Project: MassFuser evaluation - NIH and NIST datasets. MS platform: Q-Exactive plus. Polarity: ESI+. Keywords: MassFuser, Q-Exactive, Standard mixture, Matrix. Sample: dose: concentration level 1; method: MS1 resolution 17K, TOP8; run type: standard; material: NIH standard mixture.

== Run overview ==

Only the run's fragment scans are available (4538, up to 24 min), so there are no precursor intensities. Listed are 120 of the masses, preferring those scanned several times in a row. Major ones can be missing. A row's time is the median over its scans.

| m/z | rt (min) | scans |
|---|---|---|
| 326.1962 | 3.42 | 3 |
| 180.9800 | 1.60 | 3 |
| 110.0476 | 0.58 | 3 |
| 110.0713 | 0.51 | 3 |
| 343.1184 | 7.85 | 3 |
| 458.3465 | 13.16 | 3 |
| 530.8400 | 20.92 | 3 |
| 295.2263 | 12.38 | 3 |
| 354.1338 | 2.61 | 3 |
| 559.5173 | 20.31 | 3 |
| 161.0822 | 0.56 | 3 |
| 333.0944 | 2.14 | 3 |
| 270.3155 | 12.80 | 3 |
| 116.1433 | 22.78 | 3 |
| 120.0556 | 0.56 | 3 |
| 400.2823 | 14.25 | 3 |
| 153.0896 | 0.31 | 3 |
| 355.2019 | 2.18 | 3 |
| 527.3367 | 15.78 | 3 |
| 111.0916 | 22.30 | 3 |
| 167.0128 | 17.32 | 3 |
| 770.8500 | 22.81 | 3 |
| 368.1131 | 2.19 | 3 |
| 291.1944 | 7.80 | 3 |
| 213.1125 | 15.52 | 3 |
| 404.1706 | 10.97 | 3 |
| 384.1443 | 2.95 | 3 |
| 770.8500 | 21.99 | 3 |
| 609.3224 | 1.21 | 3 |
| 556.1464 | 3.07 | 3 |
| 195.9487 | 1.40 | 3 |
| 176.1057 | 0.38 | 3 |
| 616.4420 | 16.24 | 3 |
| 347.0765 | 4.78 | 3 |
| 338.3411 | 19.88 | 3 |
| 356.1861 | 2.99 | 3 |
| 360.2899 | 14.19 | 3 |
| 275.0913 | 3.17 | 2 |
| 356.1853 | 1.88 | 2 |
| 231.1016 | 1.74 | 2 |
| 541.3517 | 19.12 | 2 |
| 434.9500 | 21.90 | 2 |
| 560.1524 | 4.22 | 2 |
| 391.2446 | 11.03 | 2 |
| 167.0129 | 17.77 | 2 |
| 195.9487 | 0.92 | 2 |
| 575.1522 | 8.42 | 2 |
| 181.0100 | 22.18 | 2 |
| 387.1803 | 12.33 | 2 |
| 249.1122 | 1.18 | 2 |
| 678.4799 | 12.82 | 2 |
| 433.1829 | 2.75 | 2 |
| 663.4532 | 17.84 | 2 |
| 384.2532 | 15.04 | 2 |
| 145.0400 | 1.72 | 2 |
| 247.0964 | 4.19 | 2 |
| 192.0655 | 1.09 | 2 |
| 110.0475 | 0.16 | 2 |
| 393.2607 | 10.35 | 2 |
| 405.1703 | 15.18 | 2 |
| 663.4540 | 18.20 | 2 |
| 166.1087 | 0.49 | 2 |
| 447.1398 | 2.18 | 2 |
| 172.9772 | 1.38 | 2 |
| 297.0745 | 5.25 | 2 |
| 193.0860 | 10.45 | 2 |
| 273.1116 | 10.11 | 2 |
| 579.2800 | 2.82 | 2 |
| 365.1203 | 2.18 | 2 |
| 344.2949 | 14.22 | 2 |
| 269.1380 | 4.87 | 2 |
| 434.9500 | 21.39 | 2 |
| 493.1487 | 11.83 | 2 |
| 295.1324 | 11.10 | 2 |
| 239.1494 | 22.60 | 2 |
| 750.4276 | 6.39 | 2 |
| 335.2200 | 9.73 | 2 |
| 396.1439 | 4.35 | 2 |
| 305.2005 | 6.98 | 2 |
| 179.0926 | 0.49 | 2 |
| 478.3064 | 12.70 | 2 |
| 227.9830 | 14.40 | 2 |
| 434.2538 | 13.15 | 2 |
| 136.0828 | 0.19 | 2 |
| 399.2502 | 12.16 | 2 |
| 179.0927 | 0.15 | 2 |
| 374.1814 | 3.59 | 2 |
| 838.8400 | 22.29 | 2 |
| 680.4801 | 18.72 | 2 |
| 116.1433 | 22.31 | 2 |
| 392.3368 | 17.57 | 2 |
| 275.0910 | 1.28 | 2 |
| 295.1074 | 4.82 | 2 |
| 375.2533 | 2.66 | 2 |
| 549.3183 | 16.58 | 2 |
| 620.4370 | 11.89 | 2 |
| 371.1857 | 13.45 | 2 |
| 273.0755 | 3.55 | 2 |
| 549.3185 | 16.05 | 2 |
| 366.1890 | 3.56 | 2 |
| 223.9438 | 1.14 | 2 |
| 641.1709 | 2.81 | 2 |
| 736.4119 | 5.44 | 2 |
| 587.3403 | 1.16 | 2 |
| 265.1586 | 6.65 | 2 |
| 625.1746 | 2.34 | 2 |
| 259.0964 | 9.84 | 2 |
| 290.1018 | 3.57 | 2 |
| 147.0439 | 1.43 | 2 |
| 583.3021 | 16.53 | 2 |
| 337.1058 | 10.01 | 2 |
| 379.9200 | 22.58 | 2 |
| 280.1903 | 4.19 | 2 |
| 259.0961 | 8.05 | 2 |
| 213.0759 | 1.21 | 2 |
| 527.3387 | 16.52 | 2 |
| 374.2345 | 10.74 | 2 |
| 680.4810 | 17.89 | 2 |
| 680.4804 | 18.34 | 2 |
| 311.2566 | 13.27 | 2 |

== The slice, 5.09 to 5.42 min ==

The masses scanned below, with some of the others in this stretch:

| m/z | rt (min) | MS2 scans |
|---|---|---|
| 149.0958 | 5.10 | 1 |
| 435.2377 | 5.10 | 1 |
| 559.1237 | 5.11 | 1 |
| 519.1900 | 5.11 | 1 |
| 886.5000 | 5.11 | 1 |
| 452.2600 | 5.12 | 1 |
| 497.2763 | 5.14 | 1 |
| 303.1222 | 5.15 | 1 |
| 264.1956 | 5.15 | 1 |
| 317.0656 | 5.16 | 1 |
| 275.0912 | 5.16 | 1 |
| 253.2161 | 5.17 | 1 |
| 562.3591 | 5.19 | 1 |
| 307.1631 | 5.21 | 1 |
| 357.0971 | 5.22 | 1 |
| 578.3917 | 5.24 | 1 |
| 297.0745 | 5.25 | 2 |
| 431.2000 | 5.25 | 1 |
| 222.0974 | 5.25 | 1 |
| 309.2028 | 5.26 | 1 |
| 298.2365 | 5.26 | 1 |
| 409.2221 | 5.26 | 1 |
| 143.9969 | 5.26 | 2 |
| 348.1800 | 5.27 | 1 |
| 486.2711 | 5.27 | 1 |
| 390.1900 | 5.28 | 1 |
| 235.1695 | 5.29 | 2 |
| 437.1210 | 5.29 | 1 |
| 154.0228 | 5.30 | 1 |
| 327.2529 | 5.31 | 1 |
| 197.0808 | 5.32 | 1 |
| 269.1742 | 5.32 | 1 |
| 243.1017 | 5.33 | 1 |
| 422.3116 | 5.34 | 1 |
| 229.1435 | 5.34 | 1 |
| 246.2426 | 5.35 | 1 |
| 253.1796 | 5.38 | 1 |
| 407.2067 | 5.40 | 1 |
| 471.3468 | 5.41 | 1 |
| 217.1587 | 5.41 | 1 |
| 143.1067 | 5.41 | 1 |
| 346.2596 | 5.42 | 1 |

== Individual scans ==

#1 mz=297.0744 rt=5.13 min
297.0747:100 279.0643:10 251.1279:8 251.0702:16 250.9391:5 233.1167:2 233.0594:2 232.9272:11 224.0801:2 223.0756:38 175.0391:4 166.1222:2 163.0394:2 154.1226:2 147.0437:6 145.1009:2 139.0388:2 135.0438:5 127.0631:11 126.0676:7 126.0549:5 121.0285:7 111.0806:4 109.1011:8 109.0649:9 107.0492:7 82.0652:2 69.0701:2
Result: Tentative composition C17H13O5+. This scan alone may not settle the call.
Peak assignments: 107.0492 = C7H7O+; 121.0285 = C7H5O2+; 135.0438 = C8H7O2+; 139.0388 = C7H7O3+; 147.0437 = C9H7O2+; 163.0394 = C9H7O3+; 175.0391 = C10H7O3+; 223.0756 = C15H11O2+; 233.0594 = C16H9O2+; 251.0702 = C16H11O3+; 279.0643 = C17H11O4+; 297.0747 = C17H13O5+ precursor

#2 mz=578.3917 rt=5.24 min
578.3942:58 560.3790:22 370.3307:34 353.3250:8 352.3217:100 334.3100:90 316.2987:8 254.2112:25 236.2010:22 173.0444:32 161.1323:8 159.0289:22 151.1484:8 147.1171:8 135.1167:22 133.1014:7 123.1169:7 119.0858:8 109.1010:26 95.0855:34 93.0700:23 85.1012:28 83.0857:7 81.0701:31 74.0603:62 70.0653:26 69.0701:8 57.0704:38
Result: Candidate ion formulas, none certain: C29H56NO10+, score 0.61. Top candidate: [M+H]+ of C29H55NO10. If C29H56NO10+: peaks explained: 560.3790 C29H54NO9+, 370.3307 C22H44NO3+, 352.3217 C22H42NO2+, 334.3100 C22H40NO+, 316.2987 C22H38N+, 254.2112 C15H28NO2+, 236.2010 C15H26NO+, 173.0444 C7H9O5+, 161.1323 C12H17+, 159.0289 C6H7O5+, 151.1484 C11H19+, 147.1171 C11H15+, 135.1167 C10H15+, 133.1014 C10H13+, 123.1169 C9H15+, 119.0858 C9H11+, 109.1010 C8H13+, 95.0855 C7H11+, 93.0700 C7H9+, 85.1012 C6H13+, 83.0857 C6H11+, 81.0701 C6H9+, 74.0603 C3H8NO+, 70.0653 C4H8N+, 69.0701 C5H9+, 57.0704 C4H9+. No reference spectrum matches.

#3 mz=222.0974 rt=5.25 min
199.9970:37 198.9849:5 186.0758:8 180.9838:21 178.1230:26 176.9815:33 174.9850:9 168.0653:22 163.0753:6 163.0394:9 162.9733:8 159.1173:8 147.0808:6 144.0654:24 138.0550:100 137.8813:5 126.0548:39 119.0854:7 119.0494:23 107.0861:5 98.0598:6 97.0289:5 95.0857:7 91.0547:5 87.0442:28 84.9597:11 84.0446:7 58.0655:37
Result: [M+H]+ of C8H15NO6; a weak lead is N-acetylglucosamine, CC(=O)NC1C(O)OC(CO)C(O)C1O or something close to it. Likely class: Organooxygen compounds.
Candidates for C8H15NO6 [M+H]+, with the chance of each: N-acetylglucosamine, CC(=O)NC1C(O)OC(CO)C(O)C1O: 28%; N-Acetyl-D-Mannosamine, CC(=O)NC(C=O)C(O)C(O)C(O)CO: 22%; CC(=O)NC1C(O)C(O)OC(CO)C1O: 4%; none of these: 46%
Peak assignments: 58.0655 = C3H8N+; 84.0446 = C4H6NO+; 87.0442 = C4H7O2+; 91.0547 = C7H7+; 95.0857 = C7H11+; 97.0289 = C5H5O2+; 98.0598 = C5H8NO+; 126.0548 = C6H8NO2+; 138.0550 = C7H8NO2+; 144.0654 = C6H10NO3+; 168.0653 = C8H10NO3+; 186.0758 = C8H12NO4+

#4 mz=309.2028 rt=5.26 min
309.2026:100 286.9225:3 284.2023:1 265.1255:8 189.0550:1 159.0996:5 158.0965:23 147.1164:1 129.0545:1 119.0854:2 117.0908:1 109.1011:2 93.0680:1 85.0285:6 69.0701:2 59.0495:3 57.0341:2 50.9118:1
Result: Tentative composition C16H30NaO4+. The call may need more than this one scan.

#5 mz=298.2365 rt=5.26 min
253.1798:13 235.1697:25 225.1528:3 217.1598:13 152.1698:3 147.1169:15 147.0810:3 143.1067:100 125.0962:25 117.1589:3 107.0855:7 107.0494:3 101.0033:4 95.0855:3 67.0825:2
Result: Tentative composition C17H32NO3+.
Peak assignments: 107.0855 = C8H11+; 125.0962 = C8H13O+; 143.1067 = C8H15O2+; 147.1169 = C11H15+; 217.1598 = C15H21O+; 235.1697 = C15H23O2+; 253.1798 = C15H25O3+

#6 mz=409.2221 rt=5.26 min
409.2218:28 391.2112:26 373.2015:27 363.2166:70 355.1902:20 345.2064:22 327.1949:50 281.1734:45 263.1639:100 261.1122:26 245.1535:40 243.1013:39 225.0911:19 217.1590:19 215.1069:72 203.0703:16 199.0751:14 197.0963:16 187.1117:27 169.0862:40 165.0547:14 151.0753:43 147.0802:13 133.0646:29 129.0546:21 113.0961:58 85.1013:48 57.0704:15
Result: Likely formula C22H32O7 ([M+H]+, ion C22H33O7+).
Candidates for C22H32O7 [M+H]+, with the chance of each: Trichodermatide A, CCCCCCC1OC23CCC(O)C4(O)OC5=C(C(=O)C(O)CC5)C(CC1O2)C34: 41%; none of these: 59%
Peak assignments: 57.0704 = C4H9+; 85.1013 = C6H13+; 113.0961 = C7H13O+; 129.0546 = C6H9O3+; 133.0646 = C9H9O+; 147.0802 = C10H11O+; 151.0753 = C9H11O2+; 165.0547 = C9H9O3+; 169.0862 = C9H13O3+; 187.1117 = C13H15O+; 197.0963 = C14H13O+; 199.0751 = C13H11O2+; 203.0703 = C12H11O3+; 215.1069 = C14H15O2+; 217.1590 = C15H21O+; 245.1535 = C16H21O2+; 261.1122 = C15H17O4+; 263.1639 = C16H23O3+; 327.1949 = C21H27O3+; 345.2064 = C21H29O4+; 355.1902 = C22H27O4+; 363.2166 = C21H31O5+; 373.2015 = C22H29O5+; 391.2112 = C22H31O6+; 409.2218 = C22H33O7+ precursor

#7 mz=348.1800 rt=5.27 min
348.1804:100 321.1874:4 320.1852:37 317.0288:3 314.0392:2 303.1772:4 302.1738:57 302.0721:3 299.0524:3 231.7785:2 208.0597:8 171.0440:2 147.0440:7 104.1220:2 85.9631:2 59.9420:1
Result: Tentative composition C19H26NO5+.
Peak assignments: 147.0440 = C9H7O2+; 171.0440 = C11H7O2+; 208.0597 = C10H10NO4+; 302.1738 = C18H24NO3+; 320.1852 = C18H26NO4+; 348.1804 = C19H26NO5+ precursor

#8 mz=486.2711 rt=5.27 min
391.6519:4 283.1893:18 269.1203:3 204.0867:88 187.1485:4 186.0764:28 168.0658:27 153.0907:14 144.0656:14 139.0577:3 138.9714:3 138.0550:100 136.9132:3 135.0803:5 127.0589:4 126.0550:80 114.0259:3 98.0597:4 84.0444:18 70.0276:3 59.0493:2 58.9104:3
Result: Likely formula C24H39NO9 ([M+H]+, ion C24H40NO9+).
Peak assignments: 84.0444 = C4H6NO+; 126.0550 = C6H8NO2+; 135.0803 = C9H11O+; 138.0550 = C7H8NO2+; 144.0656 = C6H10NO3+; 153.0907 = C9H13O2+; 168.0658 = C8H10NO3+; 186.0764 = C8H12NO4+; 187.1485 = C14H19+; 204.0867 = C8H14NO5+; 283.1893 = C16H27O4+

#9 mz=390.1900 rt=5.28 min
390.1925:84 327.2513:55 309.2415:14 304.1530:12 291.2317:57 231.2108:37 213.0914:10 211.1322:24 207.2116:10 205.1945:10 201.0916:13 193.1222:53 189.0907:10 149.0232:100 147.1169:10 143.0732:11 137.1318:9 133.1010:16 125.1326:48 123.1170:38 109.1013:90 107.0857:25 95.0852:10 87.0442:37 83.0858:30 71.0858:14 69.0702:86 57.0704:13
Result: Small ions: 147.1169 C11H15+, 137.1318 C10H17+, 133.1010 C10H13+, 125.1326 C9H17+, 123.1170 C9H15+, 109.1013 C8H13+, 107.0857 C8H11+, 95.0852 C7H11+, 87.0442 C4H7O2+, 83.0858 C6H11+, 71.0858 C5H11+, 69.0702 C5H9+, 57.0704 C4H9+. Candidate ion formulas, none certain: C21H28NO6+, score 0.27. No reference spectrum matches.

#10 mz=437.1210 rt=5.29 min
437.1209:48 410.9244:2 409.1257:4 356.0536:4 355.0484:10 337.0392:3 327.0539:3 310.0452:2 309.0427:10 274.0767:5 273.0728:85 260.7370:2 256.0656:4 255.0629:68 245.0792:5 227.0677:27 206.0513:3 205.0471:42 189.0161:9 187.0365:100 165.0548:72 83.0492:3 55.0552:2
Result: Composition C22H22NaO8+; not identified further.
Peak assignments: 165.0548 = C9H9O3+; 187.0365 = C9H8NaO3+; 189.0161 = C8H6NaO4+; 205.0471 = C9H10NaO4+; 227.0677 = C12H12NaO3+; 245.0792 = C12H14NaO4+; 255.0629 = C13H12NaO4+; 273.0728 = C13H14NaO5+; 409.1257 = C21H22NaO7+; 437.1209 = C22H22NaO8+ precursor

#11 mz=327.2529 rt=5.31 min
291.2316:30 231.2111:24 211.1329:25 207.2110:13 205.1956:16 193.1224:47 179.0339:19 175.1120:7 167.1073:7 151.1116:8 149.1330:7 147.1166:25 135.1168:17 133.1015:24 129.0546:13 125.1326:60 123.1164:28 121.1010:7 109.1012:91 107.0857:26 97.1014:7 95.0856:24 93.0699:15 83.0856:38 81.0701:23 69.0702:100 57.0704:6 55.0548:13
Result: Composition C19H35O4+; not identified further.
Peak assignments: 55.0548 = C4H7+; 57.0704 = C4H9+; 69.0702 = C5H9+; 81.0701 = C6H9+; 83.0856 = C6H11+; 93.0699 = C7H9+; 95.0856 = C7H11+; 97.1014 = C7H13+; 107.0857 = C8H11+; 109.1012 = C8H13+; 121.1010 = C9H13+; 123.1164 = C9H15+; 125.1326 = C9H17+; 129.0546 = C6H9O3+; 133.1015 = C10H13+; 135.1168 = C10H15+; 147.1166 = C11H15+; 149.1330 = C11H17+; 151.1116 = C10H15O+; 167.1073 = C10H15O2+; 175.1120 = C12H15O+; 205.1956 = C15H25+; 207.2110 = C15H27+; 211.1329 = C12H19O3+; 231.2111 = C17H27+; 291.2316 = C19H31O2+

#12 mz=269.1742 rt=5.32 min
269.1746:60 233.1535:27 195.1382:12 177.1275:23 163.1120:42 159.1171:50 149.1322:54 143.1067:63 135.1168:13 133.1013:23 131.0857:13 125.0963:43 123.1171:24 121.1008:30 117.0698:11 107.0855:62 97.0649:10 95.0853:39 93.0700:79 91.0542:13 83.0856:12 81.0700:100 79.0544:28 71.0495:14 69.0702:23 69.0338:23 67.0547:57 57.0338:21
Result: Composition C15H25O4+; not identified further.
Peak assignments: 57.0338 = C3H5O+; 67.0547 = C5H7+; 69.0338 = C4H5O+; 69.0702 = C5H9+; 71.0495 = C4H7O+; 79.0544 = C6H7+; 81.0700 = C6H9+; 83.0856 = C6H11+; 91.0542 = C7H7+; 93.0700 = C7H9+; 95.0853 = C7H11+; 97.0649 = C6H9O+; 107.0855 = C8H11+; 117.0698 = C9H9+; 121.1008 = C9H13+; 123.1171 = C9H15+; 125.0963 = C8H13O+; 131.0857 = C10H11+; 133.1013 = C10H13+; 135.1168 = C10H15+; 143.1067 = C8H15O2+; 149.1322 = C11H17+; 159.1171 = C12H15+; 163.1120 = C11H15O+; 177.1275 = C12H17O+; 195.1382 = C12H19O2+; 233.1535 = C15H21O2+; 269.1746 = C15H25O4+ precursor

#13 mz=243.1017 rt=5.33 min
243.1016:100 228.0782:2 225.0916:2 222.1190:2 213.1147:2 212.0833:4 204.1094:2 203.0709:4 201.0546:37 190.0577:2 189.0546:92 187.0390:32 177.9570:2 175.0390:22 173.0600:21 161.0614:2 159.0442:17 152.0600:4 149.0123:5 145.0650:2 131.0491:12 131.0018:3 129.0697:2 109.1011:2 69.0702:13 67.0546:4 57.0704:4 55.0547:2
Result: Composition C15H15O3+; not identified further.
Peak assignments: 57.0704 = C4H9+; 69.0702 = C5H9+; 131.0491 = C9H7O+; 159.0442 = C10H7O2+; 173.0600 = C11H9O2+; 175.0390 = C10H7O3+; 187.0390 = C11H7O3+; 189.0546 = C11H9O3+; 201.0546 = C12H9O3+; 243.1016 = C15H15O3+ precursor

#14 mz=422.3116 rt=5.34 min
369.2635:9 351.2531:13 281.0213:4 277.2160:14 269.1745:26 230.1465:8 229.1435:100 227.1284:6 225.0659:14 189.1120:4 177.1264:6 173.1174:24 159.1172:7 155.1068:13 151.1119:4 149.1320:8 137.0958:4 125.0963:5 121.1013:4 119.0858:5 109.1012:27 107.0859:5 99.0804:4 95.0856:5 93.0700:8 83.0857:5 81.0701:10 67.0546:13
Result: Likely the lipid MG 18:1;O3 (C21H40O7, [M+NH4]+).
Peak assignments: 67.0546 = C5H7+; 81.0701 = C6H9+; 83.0857 = C6H11+; 93.0700 = C7H9+; 95.0856 = C7H11+; 99.0804 = C6H11O+; 107.0859 = C8H11+; 109.1012 = C8H13+; 119.0858 = C9H11+; 125.0963 = C8H13O+; 137.0958 = C9H13O+; 149.1320 = C11H17+; 155.1068 = C9H15O2+; 159.1172 = C12H15+; 173.1174 = C9H17O3+; 227.1284 = C12H19O4+; 229.1435 = C12H21O4+; 277.2160 = C18H29O2+; 351.2531 = C21H35O4+; 369.2635 = C21H37O5+

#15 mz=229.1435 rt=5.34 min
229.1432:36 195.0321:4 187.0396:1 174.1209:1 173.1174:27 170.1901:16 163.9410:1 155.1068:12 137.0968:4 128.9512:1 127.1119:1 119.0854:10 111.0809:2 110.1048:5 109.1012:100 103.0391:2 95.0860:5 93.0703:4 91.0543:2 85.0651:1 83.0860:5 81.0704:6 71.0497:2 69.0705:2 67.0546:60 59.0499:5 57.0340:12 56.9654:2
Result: Likely formula C12H20O4 ([M+H]+, ion C12H21O4+).
Peak assignments: 57.0340 = C3H5O+; 59.0499 = C3H7O+; 67.0546 = C5H7+; 81.0704 = C6H9+; 83.0860 = C6H11+; 93.0703 = C7H9+; 95.0860 = C7H11+; 109.1012 = C8H13+; 119.0854 = C9H11+; 137.0968 = C9H13O+; 155.1068 = C9H15O2+; 173.1174 = C9H17O3+; 229.1432 = C12H21O4+ precursor

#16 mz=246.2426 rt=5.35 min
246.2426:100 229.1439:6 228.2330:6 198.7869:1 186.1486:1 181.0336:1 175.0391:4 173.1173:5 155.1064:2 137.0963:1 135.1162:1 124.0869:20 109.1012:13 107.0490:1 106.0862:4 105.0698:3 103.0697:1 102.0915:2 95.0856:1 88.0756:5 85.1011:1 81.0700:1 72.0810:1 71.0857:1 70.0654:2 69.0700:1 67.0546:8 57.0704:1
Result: Composition C14H32NO2+; not identified further.

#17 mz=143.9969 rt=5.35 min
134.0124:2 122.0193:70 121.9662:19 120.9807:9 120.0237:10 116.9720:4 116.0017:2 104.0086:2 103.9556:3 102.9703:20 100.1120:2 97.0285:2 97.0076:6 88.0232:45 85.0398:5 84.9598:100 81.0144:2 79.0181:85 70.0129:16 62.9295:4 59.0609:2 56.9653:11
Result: Small ions: 79.0181 C5H3O+. No formula scored well. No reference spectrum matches.

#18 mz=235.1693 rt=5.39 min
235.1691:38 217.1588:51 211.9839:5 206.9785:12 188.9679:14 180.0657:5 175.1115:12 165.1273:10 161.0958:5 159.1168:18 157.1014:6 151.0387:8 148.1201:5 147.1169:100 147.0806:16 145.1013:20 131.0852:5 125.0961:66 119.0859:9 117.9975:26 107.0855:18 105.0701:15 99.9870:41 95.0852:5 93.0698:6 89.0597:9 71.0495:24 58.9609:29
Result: Composition C15H23O2+; not identified further.
Peak assignments: 71.0495 = C4H7O+; 93.0698 = C7H9+; 95.0852 = C7H11+; 105.0701 = C8H9+; 107.0855 = C8H11+; 119.0859 = C9H11+; 125.0961 = C8H13O+; 131.0852 = C10H11+; 145.1013 = C11H13+; 147.0806 = C10H11O+; 147.1169 = C11H15+; 157.1014 = C12H13+; 159.1168 = C12H15+; 161.0958 = C11H13O+; 165.1273 = C11H17O+; 175.1115 = C12H15O+; 217.1588 = C15H21O+; 235.1691 = C15H23O2+ precursor

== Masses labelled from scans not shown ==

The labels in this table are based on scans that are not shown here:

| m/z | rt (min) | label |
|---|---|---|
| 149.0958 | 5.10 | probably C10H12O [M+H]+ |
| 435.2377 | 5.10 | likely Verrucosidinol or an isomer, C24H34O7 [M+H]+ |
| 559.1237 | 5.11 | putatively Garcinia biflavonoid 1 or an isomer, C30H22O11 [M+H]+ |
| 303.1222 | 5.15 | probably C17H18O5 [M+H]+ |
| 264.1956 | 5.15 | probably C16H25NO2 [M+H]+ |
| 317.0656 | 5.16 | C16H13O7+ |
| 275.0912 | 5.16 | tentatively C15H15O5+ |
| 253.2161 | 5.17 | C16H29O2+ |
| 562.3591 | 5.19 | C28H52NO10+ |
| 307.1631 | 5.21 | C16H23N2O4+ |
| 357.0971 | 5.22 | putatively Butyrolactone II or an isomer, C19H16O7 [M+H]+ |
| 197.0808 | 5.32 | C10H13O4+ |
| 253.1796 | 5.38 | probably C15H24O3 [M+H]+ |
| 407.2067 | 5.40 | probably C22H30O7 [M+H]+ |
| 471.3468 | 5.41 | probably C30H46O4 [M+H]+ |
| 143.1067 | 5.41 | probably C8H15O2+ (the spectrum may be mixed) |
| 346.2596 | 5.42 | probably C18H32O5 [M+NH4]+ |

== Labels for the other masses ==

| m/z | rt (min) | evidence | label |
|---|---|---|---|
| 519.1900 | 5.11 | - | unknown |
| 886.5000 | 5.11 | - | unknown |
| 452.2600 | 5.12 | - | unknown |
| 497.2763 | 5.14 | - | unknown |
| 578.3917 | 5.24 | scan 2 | unknown |
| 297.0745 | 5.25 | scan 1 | tentatively C17H13O5+ |
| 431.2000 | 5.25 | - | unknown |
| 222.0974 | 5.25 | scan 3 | tentatively N-acetylglucosamine or an isomer, C8H15NO6 [M+H]+ |
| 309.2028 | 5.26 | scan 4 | tentatively C16H30NaO4+ |
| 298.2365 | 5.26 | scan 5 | tentatively C17H32NO3+ |
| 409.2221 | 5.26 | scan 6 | probably C22H32O7 [M+H]+ |
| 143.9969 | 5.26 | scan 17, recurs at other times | unknown (perhaps background, or a peak's tail) |
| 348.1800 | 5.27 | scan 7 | tentatively C19H26NO5+ |
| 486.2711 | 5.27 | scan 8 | probably C24H39NO9 [M+H]+ |
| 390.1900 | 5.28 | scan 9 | unknown |
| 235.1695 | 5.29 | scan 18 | C15H23O2+ |
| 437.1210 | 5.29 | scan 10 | C22H22NaO8+ |
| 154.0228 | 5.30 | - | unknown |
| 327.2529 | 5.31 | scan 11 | C19H35O4+ |
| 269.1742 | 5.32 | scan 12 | C15H25O4+ |
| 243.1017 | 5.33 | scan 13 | C15H15O3+ |
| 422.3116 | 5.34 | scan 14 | likely MG 18:1;O3, C21H40O7 [M+NH4]+ |
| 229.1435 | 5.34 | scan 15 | probably C12H20O4 [M+H]+ |
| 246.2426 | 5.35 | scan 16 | probably C14H32NO2+ |
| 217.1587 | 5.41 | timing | probably [M+H-2H2O]+ of the molecule that gives 253.1796 (C15H24O3) |

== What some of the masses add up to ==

- At 5.38 min, 2 masses probably come from one molecule, C15H24O3: 253.1796 [M+H]+ and 217.1587 [M+H-2H2O]+.